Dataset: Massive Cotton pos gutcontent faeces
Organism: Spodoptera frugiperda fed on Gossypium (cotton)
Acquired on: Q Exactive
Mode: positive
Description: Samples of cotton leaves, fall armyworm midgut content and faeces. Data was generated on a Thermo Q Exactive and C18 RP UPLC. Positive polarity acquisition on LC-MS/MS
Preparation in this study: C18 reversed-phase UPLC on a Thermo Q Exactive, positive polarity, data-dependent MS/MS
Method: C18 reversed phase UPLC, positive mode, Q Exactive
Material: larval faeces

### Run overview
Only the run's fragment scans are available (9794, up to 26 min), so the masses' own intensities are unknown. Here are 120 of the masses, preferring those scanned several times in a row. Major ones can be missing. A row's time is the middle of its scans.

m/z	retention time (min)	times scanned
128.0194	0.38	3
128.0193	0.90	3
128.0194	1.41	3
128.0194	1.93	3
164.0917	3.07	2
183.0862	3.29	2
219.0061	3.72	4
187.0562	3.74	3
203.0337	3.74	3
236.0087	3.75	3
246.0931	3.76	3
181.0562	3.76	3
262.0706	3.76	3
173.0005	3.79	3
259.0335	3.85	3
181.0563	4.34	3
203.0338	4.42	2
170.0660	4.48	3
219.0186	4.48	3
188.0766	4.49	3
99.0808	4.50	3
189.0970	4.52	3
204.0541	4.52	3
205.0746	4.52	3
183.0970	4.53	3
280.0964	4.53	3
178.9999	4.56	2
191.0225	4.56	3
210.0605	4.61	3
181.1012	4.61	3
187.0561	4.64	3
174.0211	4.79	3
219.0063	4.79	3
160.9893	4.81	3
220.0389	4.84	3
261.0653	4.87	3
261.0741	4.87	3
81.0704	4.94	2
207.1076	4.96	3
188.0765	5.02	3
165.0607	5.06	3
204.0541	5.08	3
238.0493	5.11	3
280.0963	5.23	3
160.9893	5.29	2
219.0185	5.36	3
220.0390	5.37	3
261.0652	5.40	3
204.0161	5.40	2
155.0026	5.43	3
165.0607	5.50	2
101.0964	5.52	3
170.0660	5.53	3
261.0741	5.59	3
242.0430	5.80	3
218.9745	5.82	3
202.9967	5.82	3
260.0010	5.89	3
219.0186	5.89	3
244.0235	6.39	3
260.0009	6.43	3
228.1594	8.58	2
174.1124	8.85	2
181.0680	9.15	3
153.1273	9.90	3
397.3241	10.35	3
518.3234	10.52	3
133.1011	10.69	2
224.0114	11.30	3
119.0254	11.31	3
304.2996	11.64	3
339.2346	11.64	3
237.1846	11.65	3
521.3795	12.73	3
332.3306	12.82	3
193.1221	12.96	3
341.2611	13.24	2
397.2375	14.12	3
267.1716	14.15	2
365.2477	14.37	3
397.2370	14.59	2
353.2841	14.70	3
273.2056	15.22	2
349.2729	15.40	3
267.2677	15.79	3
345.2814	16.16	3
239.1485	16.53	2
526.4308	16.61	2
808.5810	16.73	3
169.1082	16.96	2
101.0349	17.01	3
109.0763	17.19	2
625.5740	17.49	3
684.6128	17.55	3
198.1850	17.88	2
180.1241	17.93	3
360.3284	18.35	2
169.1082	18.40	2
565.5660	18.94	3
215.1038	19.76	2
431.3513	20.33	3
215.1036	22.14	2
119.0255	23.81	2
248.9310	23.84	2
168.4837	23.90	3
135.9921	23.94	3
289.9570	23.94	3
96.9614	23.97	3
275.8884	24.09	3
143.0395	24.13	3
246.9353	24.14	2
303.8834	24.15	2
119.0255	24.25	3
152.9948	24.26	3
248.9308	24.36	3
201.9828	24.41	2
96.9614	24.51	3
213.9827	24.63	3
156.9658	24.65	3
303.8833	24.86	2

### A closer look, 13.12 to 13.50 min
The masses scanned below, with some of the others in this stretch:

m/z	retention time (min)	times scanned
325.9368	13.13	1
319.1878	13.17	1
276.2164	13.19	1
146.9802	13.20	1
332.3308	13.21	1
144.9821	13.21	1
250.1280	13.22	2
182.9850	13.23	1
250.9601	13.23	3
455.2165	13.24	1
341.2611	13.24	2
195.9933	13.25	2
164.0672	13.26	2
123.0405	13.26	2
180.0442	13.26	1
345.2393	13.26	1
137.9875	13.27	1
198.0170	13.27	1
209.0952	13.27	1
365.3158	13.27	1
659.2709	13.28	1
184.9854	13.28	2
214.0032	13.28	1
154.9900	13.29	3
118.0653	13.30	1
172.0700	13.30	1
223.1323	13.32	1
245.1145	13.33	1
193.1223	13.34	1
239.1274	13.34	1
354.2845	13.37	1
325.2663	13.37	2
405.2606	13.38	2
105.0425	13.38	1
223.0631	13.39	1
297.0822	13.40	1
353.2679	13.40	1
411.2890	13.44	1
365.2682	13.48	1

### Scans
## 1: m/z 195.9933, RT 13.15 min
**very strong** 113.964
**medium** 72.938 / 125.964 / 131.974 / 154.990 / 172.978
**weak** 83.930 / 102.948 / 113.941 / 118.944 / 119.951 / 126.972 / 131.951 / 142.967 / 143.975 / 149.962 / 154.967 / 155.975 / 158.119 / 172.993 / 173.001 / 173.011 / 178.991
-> Reads as inorganic or metal-containing ion.

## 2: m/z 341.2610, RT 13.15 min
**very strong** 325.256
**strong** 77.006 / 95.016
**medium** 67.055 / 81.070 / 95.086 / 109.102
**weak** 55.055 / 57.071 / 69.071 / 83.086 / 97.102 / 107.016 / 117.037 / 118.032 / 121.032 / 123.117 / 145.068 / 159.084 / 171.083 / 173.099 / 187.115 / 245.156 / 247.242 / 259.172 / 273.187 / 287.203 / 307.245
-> Small ions: 123.117 C9H15+, 109.102 C8H13+, 97.102 C7H13+, 95.086 C7H11+, 83.086 C6H11+, 81.070 C6H9+, 69.071 C5H9+, 67.055 C5H7+, 55.055 C4H7+. No formula scored well. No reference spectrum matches.

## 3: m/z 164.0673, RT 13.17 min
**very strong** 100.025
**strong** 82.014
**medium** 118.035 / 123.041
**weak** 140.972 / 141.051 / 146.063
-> Likely magnesium adduct ion: MgC6H10N3O+.

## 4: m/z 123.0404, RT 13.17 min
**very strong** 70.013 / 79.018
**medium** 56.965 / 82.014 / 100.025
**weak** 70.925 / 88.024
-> Likely magnesium adduct ion: MgC4H7N2O+.

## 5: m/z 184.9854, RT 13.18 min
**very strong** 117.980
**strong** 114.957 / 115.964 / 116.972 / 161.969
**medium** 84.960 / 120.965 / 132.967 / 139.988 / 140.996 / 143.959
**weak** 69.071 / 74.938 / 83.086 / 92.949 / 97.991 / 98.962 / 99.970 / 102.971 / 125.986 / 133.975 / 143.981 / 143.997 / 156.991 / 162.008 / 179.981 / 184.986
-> Reads as inorganic or metal-containing ion.

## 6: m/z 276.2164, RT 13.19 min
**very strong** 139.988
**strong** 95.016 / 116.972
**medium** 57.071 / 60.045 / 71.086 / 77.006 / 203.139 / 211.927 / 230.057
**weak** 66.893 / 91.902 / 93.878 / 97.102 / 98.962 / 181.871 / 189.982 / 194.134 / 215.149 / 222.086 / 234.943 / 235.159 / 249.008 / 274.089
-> Small ions: 97.102 C7H13+, 71.086 C5H11+, 60.045 C2H6NO+, 57.071 C4H9+. No formula scored well. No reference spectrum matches.

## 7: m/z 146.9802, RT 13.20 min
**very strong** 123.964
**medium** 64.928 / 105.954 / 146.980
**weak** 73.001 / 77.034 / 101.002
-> Likely magnesium adduct ion: MgC2H4N2O2Cl+.

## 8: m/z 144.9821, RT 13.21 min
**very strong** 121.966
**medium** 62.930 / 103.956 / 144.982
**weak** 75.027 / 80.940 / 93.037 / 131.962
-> Reads as inorganic or metal-containing ion.

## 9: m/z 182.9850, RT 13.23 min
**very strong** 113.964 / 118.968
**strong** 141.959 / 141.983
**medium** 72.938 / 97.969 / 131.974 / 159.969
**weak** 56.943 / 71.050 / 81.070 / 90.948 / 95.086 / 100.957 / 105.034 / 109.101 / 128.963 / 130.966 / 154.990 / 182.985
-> Likely iron adduct ion: FeC5H7N2O2+.

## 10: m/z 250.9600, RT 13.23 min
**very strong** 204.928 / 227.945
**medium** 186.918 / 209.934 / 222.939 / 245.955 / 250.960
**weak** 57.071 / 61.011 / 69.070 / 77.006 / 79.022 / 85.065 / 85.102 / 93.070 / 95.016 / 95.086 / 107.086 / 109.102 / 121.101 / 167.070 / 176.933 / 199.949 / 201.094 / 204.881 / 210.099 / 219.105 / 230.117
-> Reads as inorganic or metal-containing ion.

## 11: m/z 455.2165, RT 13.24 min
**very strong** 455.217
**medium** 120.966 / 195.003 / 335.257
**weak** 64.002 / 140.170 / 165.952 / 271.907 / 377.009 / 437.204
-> Tentatively the lipid LPA 18:3 (C21H37O7P, [M+Na]+).

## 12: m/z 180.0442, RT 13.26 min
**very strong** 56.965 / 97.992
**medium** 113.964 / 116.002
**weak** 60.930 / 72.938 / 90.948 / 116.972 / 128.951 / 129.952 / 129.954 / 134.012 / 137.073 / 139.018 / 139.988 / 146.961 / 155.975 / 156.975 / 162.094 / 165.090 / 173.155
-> Likely calcium adduct ion: CaC6H10N3O+.

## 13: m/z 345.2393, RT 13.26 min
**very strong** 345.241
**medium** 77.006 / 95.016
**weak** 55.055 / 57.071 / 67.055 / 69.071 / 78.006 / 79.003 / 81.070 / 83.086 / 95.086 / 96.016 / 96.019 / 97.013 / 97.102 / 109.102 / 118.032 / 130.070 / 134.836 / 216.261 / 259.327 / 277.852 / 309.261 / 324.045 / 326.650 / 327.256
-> Small ions: 109.102 C8H13+, 97.102 C7H13+, 95.086 C7H11+, 83.086 C6H11+, 81.070 C6H9+, 69.071 C5H9+, 67.055 C5H7+, 57.071 C4H9+, 55.055 C4H7+. No formula scored well. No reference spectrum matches.

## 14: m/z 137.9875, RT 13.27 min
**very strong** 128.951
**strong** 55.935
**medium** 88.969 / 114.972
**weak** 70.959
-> Reads as inorganic or metal-containing ion.

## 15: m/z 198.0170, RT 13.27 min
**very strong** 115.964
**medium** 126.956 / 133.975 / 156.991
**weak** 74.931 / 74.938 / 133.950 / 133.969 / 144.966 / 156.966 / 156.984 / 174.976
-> Reads as inorganic or metal-containing ion.

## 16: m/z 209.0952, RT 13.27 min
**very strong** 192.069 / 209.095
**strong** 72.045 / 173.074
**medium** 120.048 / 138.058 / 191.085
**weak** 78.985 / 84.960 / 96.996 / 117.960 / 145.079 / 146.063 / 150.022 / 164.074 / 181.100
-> Ion formula probably C7H17N2O3S+. The call may need more than this one scan.
Annotated peaks:
- 72.045 C3H6NO+
- 96.996 CH5O3S+
- 120.048 C4H10NOS+
- 138.058 C4H12NO2S+
- 146.063 C6H12NOS+
- 150.022 C4H8NO3S+
- 164.074 C6H14NO2S+
- 173.074 C7H13N2OS+
- 181.100 C6H17N2O2S+
- 191.085 C7H15N2O2S+
- 192.069 C7H14NO3S+
- 209.095 C7H17N2O3S+ precursor

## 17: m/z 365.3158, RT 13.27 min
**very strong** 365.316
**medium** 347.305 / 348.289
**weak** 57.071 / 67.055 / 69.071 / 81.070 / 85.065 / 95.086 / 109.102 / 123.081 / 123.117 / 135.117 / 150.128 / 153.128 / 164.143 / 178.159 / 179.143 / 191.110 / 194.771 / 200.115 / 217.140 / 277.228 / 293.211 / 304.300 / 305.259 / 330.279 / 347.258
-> Ion C22H41N2O2+, likely [M+H]+ of C22H40N2O2; structure open.
Annotated peaks:
- 57.071 C4H9+
- 67.055 C5H7+
- 69.071 C5H9+
- 81.070 C6H9+
- 85.065 C5H9O+
- 95.086 C7H11+
- 109.102 C8H13+
- 123.081 C8H11O+
- 123.117 C9H15+
- 135.117 C10H15+
- 150.128 C10H16N+
- 153.128 C10H17O+
- 164.143 C11H18N+
- 178.159 C12H20N+
- 179.143 C12H19O+
- 277.228 C17H29N2O+
- 304.300 C21H38N+
- 305.259 C19H33N2O+
- 330.279 C22H36NO+
- 347.305 C22H39N2O+
- 348.289 C22H38NO2+
- 365.316 C22H41N2O2+ precursor

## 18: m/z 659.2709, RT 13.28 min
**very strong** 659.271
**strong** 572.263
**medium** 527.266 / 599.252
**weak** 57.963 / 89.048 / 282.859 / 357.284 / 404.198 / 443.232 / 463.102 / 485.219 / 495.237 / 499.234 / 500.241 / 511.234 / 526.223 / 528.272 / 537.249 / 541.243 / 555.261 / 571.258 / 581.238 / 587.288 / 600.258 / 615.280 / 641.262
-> Ion formula probably C35H39N4O9+.
Annotated peaks:
- 404.198 C24H26N3O3+
- 500.241 C26H34N3O7+
- 571.258 C32H35N4O6+
- 581.238 C30H35N3O9+•
- 587.288 C33H39N4O6+
- 599.252 C33H35N4O7+
- 641.262 C35H37N4O8+
- 659.271 C35H39N4O9+ precursor

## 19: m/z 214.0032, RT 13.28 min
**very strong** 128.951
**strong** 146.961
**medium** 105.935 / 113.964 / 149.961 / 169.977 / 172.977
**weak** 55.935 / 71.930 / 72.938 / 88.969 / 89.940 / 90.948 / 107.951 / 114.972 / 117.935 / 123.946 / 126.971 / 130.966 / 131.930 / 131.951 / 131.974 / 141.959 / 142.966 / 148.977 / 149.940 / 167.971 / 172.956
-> Reads as inorganic or metal-containing ion.

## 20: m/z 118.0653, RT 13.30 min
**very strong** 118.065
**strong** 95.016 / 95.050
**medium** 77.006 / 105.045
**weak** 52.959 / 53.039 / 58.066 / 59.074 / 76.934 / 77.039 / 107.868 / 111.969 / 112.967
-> Ion formula probably C8H8N+. The call may need more than this one scan.

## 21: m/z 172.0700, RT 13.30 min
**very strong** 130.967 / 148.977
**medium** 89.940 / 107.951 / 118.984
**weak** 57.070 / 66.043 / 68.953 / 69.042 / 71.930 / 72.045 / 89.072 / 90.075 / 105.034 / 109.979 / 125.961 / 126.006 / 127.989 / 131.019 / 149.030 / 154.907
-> Small ions: 89.072 C3H9N2O+. No formula scored well. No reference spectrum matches.

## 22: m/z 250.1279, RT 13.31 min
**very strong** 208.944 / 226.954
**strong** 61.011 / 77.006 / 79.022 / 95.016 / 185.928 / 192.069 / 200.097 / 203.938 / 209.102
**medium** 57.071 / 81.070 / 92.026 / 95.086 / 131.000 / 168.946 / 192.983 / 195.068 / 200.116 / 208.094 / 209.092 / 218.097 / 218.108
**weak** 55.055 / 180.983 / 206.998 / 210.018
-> Small ions: 95.086 C7H11+, 81.070 C6H9+, 57.071 C4H9+, 55.055 C4H7+. No formula scored well. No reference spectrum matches.

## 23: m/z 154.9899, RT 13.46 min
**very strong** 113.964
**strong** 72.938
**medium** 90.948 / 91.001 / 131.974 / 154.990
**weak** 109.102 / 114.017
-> Reads as inorganic or metal-containing ion.

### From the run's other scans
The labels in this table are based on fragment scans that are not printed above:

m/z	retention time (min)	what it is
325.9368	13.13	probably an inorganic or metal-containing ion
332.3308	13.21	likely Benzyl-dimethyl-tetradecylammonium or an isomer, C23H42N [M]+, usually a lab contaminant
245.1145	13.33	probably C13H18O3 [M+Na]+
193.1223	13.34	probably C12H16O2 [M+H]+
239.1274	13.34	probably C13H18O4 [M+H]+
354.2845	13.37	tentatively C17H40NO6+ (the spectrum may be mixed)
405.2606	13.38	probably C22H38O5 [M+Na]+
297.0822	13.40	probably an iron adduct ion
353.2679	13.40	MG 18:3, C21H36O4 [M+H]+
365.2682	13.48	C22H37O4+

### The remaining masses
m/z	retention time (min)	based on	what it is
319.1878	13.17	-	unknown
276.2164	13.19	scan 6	unknown
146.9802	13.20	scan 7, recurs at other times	probably a magnesium adduct ion (perhaps background, or a peak's tail)
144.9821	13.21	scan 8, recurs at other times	probably an inorganic or metal-containing ion (perhaps background, or a peak's tail)
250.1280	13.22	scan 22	unknown
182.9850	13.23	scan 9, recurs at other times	probably an iron adduct ion (perhaps background, or a peak's tail)
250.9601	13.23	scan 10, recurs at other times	probably an inorganic or metal-containing ion (perhaps background, or a peak's tail)
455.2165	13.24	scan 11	tentatively LPA 18:3, C21H37O7P [M+Na]+
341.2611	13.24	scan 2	unknown
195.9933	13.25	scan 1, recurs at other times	probably an inorganic or metal-containing ion (perhaps background, or a peak's tail)
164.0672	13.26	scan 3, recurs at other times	probably a magnesium adduct ion (perhaps background, or a peak's tail)
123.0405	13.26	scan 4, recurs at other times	probably a magnesium adduct ion (perhaps background, or a peak's tail)
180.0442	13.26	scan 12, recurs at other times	probably a calcium adduct ion (perhaps background, or a peak's tail)
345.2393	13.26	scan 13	unknown
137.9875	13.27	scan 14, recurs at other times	probably an inorganic or metal-containing ion (perhaps background, or a peak's tail)
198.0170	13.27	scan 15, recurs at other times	probably an inorganic or metal-containing ion (perhaps background, or a peak's tail)
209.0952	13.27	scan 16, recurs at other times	tentatively C7H17N2O3S+ (perhaps background, or a peak's tail)
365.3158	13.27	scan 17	probably C22H40N2O2 [M+H]+
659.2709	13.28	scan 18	tentatively C35H39N4O9+
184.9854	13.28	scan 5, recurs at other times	probably an inorganic or metal-containing ion (perhaps background, or a peak's tail)
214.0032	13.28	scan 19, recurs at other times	probably an inorganic or metal-containing ion (perhaps background, or a peak's tail)
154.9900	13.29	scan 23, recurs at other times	probably an inorganic or metal-containing ion (perhaps background, or a peak's tail)
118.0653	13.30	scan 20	tentatively C8H8N+
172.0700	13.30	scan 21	unknown
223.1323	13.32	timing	probably [M+H]+ of the molecule that gives 245.1145 (C13H18O3)
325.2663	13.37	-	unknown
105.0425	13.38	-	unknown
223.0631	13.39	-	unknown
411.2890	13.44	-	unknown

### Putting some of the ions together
- At 13.33 min, 2 masses probably come from one molecule, C13H18O3: 245.1145 [M+Na]+ and 223.1323 [M+H]+.